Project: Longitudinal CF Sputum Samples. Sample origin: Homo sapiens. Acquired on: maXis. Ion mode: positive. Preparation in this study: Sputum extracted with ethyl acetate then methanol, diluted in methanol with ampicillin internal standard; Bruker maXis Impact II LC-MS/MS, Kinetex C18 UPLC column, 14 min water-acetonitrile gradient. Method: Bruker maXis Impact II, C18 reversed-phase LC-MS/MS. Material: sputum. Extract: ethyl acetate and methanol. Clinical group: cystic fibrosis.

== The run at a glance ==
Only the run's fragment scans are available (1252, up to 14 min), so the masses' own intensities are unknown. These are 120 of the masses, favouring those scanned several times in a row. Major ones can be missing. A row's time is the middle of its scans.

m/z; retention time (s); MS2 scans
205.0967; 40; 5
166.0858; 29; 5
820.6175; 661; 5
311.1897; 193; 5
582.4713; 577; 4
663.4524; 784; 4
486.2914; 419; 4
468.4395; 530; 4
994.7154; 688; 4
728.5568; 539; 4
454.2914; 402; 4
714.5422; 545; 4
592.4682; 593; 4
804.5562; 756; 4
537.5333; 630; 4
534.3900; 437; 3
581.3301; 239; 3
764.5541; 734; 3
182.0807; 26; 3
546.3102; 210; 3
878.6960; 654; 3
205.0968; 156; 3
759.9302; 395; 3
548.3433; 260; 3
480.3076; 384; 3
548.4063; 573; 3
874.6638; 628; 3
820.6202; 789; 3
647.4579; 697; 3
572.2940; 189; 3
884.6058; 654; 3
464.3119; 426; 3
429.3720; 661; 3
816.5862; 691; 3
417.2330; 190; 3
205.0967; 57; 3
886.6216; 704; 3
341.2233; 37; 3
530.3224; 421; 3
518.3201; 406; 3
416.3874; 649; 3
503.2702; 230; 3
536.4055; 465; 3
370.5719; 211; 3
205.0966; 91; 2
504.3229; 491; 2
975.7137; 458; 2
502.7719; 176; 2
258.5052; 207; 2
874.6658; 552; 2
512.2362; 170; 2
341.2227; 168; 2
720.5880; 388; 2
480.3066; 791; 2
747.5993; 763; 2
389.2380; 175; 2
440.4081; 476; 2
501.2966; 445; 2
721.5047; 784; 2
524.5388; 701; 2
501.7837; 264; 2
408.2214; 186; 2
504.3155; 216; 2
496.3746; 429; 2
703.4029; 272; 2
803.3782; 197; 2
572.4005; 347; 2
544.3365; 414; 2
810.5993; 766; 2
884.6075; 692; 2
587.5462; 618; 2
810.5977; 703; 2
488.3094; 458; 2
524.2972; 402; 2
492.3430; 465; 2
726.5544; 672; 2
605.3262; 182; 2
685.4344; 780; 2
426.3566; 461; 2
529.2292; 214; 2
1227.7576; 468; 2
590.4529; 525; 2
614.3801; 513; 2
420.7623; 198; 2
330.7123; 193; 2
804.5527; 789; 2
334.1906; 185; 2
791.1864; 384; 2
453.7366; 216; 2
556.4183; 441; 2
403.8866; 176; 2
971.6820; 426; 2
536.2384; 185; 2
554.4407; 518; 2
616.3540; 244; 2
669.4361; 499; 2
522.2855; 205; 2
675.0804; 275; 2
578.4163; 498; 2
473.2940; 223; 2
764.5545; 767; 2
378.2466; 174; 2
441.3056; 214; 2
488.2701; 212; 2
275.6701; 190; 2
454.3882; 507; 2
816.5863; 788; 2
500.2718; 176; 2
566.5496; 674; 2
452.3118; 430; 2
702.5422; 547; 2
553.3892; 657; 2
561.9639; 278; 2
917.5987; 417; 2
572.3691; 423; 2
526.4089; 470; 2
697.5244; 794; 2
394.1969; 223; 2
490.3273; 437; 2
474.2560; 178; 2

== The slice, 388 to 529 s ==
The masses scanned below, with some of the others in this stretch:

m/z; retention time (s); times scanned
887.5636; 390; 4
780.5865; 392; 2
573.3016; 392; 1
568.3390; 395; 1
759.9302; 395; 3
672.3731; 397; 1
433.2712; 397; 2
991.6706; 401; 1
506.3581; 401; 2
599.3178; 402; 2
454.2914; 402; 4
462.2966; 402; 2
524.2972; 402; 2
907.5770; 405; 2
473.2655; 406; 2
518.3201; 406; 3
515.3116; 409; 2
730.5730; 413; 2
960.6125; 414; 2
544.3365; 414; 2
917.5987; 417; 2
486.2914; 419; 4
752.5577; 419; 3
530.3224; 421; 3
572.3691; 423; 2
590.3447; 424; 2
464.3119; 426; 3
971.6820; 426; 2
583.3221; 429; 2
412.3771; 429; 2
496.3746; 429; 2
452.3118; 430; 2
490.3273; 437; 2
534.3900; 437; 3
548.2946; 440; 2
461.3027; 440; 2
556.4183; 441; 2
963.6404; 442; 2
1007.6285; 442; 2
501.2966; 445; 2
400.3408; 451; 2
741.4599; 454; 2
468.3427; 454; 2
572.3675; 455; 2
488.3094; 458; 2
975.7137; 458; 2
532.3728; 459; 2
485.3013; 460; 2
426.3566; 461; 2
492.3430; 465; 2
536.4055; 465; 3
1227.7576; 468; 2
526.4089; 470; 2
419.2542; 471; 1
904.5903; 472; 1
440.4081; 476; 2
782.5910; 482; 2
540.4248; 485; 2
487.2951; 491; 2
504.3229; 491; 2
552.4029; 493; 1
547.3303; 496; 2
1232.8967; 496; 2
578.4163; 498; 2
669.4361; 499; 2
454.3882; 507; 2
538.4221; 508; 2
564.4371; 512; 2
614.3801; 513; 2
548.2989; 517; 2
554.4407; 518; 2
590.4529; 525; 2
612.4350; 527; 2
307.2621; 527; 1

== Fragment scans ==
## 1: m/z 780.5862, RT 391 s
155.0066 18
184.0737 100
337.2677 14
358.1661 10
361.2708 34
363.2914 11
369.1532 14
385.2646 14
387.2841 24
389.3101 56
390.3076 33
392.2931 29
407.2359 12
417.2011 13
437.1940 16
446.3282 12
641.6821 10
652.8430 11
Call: Tentative composition C45H83NO7P+.

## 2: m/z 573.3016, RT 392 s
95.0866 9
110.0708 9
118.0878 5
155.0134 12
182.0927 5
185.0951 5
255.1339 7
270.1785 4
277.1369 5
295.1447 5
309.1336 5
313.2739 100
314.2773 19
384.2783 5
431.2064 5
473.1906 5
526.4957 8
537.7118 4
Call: Tentatively the lipid LPI 16:0 (C25H49O12P, [M+H]+). (p = 0.69)

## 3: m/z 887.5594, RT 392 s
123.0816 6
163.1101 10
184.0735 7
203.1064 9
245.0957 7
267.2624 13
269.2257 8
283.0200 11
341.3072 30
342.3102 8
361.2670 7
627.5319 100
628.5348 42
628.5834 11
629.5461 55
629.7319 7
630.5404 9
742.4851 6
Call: Ion C47H84O13P+, likely [M+H]+ of C47H83O13P; structure open. (p = 0.74)

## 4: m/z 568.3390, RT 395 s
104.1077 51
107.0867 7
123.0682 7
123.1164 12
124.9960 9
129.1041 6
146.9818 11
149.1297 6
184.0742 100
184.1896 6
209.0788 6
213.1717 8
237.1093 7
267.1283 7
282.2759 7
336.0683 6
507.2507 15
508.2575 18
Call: The ion is C30H51NO7P+.

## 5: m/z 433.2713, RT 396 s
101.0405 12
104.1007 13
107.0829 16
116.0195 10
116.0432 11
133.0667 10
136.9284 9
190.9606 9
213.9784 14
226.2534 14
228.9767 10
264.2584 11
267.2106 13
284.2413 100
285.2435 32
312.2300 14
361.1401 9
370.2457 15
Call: No confident match or formula.

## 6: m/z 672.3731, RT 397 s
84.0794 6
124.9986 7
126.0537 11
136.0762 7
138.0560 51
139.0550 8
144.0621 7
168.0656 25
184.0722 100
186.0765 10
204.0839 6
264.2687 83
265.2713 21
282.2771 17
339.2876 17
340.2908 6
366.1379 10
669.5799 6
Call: Fragments with one fitting formula: 168.0656 C8H10NO3+, 136.0762 C8H10NO+.

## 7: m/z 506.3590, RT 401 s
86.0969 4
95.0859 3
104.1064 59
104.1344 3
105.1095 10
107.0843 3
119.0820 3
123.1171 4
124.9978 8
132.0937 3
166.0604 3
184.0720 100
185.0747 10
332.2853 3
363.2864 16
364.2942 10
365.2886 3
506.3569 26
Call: Tentatively the lipid LPC O-18:2 (C26H52NO6P, [M+H]+). (p = 0.65)

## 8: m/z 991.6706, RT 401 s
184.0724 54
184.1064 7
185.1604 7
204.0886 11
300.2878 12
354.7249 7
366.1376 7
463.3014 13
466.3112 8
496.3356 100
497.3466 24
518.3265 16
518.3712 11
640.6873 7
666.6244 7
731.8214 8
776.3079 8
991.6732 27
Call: The ion is C48H101N2O14P2+. A better scan would help confirm this. (p = 0.95)

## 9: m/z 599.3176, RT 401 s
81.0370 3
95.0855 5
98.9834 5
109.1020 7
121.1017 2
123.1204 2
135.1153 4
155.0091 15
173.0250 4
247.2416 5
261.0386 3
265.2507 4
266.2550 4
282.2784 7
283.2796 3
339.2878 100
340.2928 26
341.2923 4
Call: Tentatively the lipid LPI 18:1 (C27H51O12P, [M+H]+). A better scan would help confirm this. (p = 0.69)

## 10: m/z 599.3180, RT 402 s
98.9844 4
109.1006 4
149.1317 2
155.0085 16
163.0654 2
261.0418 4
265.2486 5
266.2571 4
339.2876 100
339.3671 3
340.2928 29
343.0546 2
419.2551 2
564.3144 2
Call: Ion C27H52O12P+, likely [M+H]+ of C27H51O12P; structure open. (p = 0.95)

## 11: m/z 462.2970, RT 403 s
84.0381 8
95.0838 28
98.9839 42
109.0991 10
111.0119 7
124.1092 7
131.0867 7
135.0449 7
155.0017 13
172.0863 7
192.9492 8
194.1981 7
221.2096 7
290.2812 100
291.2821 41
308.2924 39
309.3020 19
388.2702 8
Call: Tentative composition C23H45NO6P+.

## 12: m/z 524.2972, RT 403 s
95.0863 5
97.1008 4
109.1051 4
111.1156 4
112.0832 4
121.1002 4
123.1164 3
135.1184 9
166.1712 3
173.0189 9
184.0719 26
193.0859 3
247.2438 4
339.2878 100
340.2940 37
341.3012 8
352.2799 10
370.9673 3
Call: The ion is C24H47NO9P+. (p = 0.97) Class: Glycerophospholipids. A better scan would help confirm this.

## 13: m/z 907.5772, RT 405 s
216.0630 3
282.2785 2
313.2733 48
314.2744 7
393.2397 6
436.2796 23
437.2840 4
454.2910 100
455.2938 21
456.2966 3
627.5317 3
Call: The ion is C42H89N2O14P2+. (p = 1.00)

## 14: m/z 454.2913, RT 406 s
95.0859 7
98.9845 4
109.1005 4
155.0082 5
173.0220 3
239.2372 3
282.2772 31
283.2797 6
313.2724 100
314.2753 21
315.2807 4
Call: [M+H]+ of LPE 16:0, C21H44NO7P (rule-based lipid annotation).

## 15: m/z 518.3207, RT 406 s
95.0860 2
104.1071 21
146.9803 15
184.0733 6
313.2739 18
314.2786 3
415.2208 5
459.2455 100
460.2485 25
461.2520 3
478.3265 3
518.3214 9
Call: Tentative: LPC 16:0 (C24H50NO7P, [M+Na]+).

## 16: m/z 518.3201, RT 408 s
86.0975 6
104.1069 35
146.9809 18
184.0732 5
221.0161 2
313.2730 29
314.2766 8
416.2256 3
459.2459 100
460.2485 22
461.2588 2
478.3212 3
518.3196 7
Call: Level 3: C24H50NO7P | [M+Na]+ | LPC 16:0 or isomer.

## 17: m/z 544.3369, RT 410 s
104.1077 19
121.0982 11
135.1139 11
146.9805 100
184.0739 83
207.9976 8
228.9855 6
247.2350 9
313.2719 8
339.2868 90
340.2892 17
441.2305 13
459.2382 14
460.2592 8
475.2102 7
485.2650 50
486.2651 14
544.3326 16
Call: Mass differences fit C3H9N to 485.2650. Ion C26H52NNaO7P+, likely [M+Na]+ of C26H52NO7P; structure open. A better scan would help confirm this. (p = 0.91)

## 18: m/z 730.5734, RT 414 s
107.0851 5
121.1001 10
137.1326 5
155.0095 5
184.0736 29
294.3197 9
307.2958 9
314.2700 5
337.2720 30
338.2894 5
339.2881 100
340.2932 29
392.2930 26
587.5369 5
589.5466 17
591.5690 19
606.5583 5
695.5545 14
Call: The ion is C41H81NO7P+. (p = 0.99) Class: Glycerophospholipids.

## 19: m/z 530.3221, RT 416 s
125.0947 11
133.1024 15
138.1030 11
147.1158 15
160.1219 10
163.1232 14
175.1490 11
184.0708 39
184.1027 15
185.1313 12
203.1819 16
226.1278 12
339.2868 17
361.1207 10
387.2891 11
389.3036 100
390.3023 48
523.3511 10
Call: Mass differences fit C2H8NO4P to 389.3036. The ion is C27H49NO7P+. (p = 0.97) Class: Glycerophospholipids. A better scan would help confirm this.

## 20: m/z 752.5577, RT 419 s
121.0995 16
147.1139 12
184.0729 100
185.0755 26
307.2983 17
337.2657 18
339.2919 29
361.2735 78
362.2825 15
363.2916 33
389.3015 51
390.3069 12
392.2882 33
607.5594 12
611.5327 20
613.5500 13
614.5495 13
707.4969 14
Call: The ion is C43H79NO7P+. (p = 0.99)

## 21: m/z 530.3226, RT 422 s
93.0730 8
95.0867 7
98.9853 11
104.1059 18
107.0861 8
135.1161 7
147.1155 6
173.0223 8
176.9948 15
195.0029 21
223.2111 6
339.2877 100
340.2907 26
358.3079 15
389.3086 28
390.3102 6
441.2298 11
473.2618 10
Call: The ion is C27H49NO7P+. A better scan would help confirm this. (p = 0.97)

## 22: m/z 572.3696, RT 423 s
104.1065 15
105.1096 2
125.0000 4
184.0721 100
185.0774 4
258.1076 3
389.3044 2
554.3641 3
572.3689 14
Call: [M+H]+ of LPC 22:4, C30H54NO7P (rule-based lipid annotation). The chain is known only by its carbons and double bonds.

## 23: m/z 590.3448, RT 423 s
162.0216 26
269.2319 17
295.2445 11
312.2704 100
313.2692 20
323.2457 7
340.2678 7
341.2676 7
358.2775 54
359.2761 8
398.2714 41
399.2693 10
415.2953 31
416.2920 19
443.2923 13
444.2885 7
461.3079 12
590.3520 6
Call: Ion C28H52N3O8S+, likely [M+H]+ of C28H51N3O8S; structure open. (p = 0.91)

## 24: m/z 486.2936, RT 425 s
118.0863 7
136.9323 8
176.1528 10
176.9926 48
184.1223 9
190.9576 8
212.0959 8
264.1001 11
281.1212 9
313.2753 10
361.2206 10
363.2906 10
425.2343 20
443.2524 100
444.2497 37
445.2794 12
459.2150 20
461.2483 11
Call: Tentative composition C23H46NNaO6P+. (p = 0.61) Class: Glycerophospholipids.

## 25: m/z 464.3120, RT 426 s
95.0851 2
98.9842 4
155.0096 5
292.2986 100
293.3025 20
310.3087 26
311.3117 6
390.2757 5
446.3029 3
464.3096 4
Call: C23H46NO6P, seen as [M+H]+: LPE O-18:2.

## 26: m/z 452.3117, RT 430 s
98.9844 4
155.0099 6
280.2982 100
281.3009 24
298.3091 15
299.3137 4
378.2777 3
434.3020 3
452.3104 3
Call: The ion is C22H47NO6P+. (p = 0.99) Class: Glycerophospholipids.

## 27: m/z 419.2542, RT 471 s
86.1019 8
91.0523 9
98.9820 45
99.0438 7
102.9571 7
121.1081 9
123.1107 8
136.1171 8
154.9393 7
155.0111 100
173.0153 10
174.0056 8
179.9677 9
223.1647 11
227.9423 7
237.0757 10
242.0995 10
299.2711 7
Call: Tentative composition C21H40O6P+.

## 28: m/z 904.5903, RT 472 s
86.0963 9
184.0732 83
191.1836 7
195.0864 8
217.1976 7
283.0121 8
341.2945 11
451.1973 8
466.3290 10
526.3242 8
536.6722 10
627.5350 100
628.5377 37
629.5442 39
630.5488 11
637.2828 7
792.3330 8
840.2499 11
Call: Fragments are those of a phosphatidylinositol. Mass fits PI 38:4, C47H83O13P, as [M+NH4]+.

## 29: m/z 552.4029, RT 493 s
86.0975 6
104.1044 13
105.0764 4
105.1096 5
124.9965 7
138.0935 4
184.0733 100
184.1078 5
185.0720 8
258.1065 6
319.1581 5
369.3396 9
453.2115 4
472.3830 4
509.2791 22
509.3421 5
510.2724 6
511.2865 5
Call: The ion is C28H59NO7P+. (p = 0.95)

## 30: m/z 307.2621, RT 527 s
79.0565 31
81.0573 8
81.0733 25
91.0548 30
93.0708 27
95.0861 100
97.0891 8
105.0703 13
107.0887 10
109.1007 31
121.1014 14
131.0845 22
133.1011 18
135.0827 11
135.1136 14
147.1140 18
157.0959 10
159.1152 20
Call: The ion is C20H35O2+. (p = 1.00)

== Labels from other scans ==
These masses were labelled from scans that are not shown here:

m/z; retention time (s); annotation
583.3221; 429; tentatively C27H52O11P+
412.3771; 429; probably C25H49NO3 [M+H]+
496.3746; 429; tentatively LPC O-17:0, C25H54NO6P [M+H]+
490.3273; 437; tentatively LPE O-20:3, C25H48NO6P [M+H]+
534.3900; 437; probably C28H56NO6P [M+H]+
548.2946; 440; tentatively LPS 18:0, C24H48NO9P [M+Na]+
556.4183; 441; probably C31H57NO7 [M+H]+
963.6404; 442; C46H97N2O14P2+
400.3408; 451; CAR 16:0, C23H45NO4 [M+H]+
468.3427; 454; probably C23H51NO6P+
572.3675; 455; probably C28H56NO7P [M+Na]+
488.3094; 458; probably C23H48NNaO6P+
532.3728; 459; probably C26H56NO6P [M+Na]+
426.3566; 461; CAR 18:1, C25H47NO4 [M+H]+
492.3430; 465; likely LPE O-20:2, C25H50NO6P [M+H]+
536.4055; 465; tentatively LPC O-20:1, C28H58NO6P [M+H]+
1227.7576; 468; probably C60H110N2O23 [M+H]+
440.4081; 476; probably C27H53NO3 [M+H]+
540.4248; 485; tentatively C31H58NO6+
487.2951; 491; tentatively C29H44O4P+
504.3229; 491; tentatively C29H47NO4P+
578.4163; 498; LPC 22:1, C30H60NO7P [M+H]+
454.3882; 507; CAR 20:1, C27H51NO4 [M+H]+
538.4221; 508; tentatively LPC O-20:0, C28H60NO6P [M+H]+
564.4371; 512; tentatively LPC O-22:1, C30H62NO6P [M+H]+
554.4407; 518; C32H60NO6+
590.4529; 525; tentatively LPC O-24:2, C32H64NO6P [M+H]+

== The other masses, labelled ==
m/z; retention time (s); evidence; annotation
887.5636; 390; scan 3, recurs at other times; probably C47H83O13P [M+H]+ (perhaps background, or a peak's tail)
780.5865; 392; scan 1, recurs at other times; tentatively C45H83NO7P+ (perhaps background, or a peak's tail)
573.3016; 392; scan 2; tentatively LPI 16:0, C25H49O12P [M+H]+
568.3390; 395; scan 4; probably C30H51NO7P+
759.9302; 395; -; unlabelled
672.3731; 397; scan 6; unlabelled
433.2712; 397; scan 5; unlabelled
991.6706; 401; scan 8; probably C48H101N2O14P2+
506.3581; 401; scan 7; tentatively LPC O-18:2, C26H52NO6P [M+H]+
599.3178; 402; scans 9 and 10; tentatively LPI 18:1, C27H51O12P [M+H]+
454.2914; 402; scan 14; LPE 16:0, C21H44NO7P [M+H]+
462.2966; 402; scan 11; tentatively C23H45NO6P+
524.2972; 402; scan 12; probably C24H47NO9P+
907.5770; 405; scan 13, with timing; probably [2M+H]+ of the molecule that gives 454.2914 (LPE 16:0)
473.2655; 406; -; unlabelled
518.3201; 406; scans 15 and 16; tentatively LPC 16:0 or an isomer, C24H50NO7P [M+Na]+
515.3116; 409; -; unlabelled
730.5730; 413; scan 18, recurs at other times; C41H81NO7P+ (perhaps background, or a peak's tail)
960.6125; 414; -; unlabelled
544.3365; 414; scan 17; probably C26H52NO7P [M+Na]+
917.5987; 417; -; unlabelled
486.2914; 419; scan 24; tentatively C23H46NNaO6P+
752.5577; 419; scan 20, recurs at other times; C43H79NO7P+ (perhaps background, or a peak's tail)
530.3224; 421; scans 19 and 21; probably C27H49NO7P+
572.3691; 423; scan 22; LPC 22:4, C30H54NO7P [M+H]+
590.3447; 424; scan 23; probably C28H51N3O8S [M+H]+
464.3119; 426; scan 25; putatively LPE O-18:2, C23H46NO6P [M+H]+
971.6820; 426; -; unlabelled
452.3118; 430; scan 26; C22H47NO6P+
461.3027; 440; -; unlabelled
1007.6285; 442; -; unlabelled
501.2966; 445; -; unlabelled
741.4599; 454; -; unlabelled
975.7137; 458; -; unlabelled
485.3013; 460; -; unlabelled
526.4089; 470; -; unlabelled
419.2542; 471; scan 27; tentatively C21H40O6P+
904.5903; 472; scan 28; PI 38:4, C47H83O13P [M+NH4]+
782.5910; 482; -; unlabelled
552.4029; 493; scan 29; C28H59NO7P+
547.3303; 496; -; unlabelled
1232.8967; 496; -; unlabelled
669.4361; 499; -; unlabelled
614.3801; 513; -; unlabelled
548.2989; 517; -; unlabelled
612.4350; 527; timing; probably [M+Na]+ of the molecule that gives 590.4529 (tentatively LPC O-24:2)
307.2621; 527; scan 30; C20H35O2+

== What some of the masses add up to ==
- At 402 s, 2 masses probably come from one molecule, LPE 16:0 (C21H44NO7P): 454.2914 [M+H]+ and 907.5770 [2M+H]+.
- At 525 s, 2 masses probably come from one molecule, tentatively LPC O-24:2 (C32H64NO6P): 590.4529 [M+H]+ and 612.4350 [M+Na]+.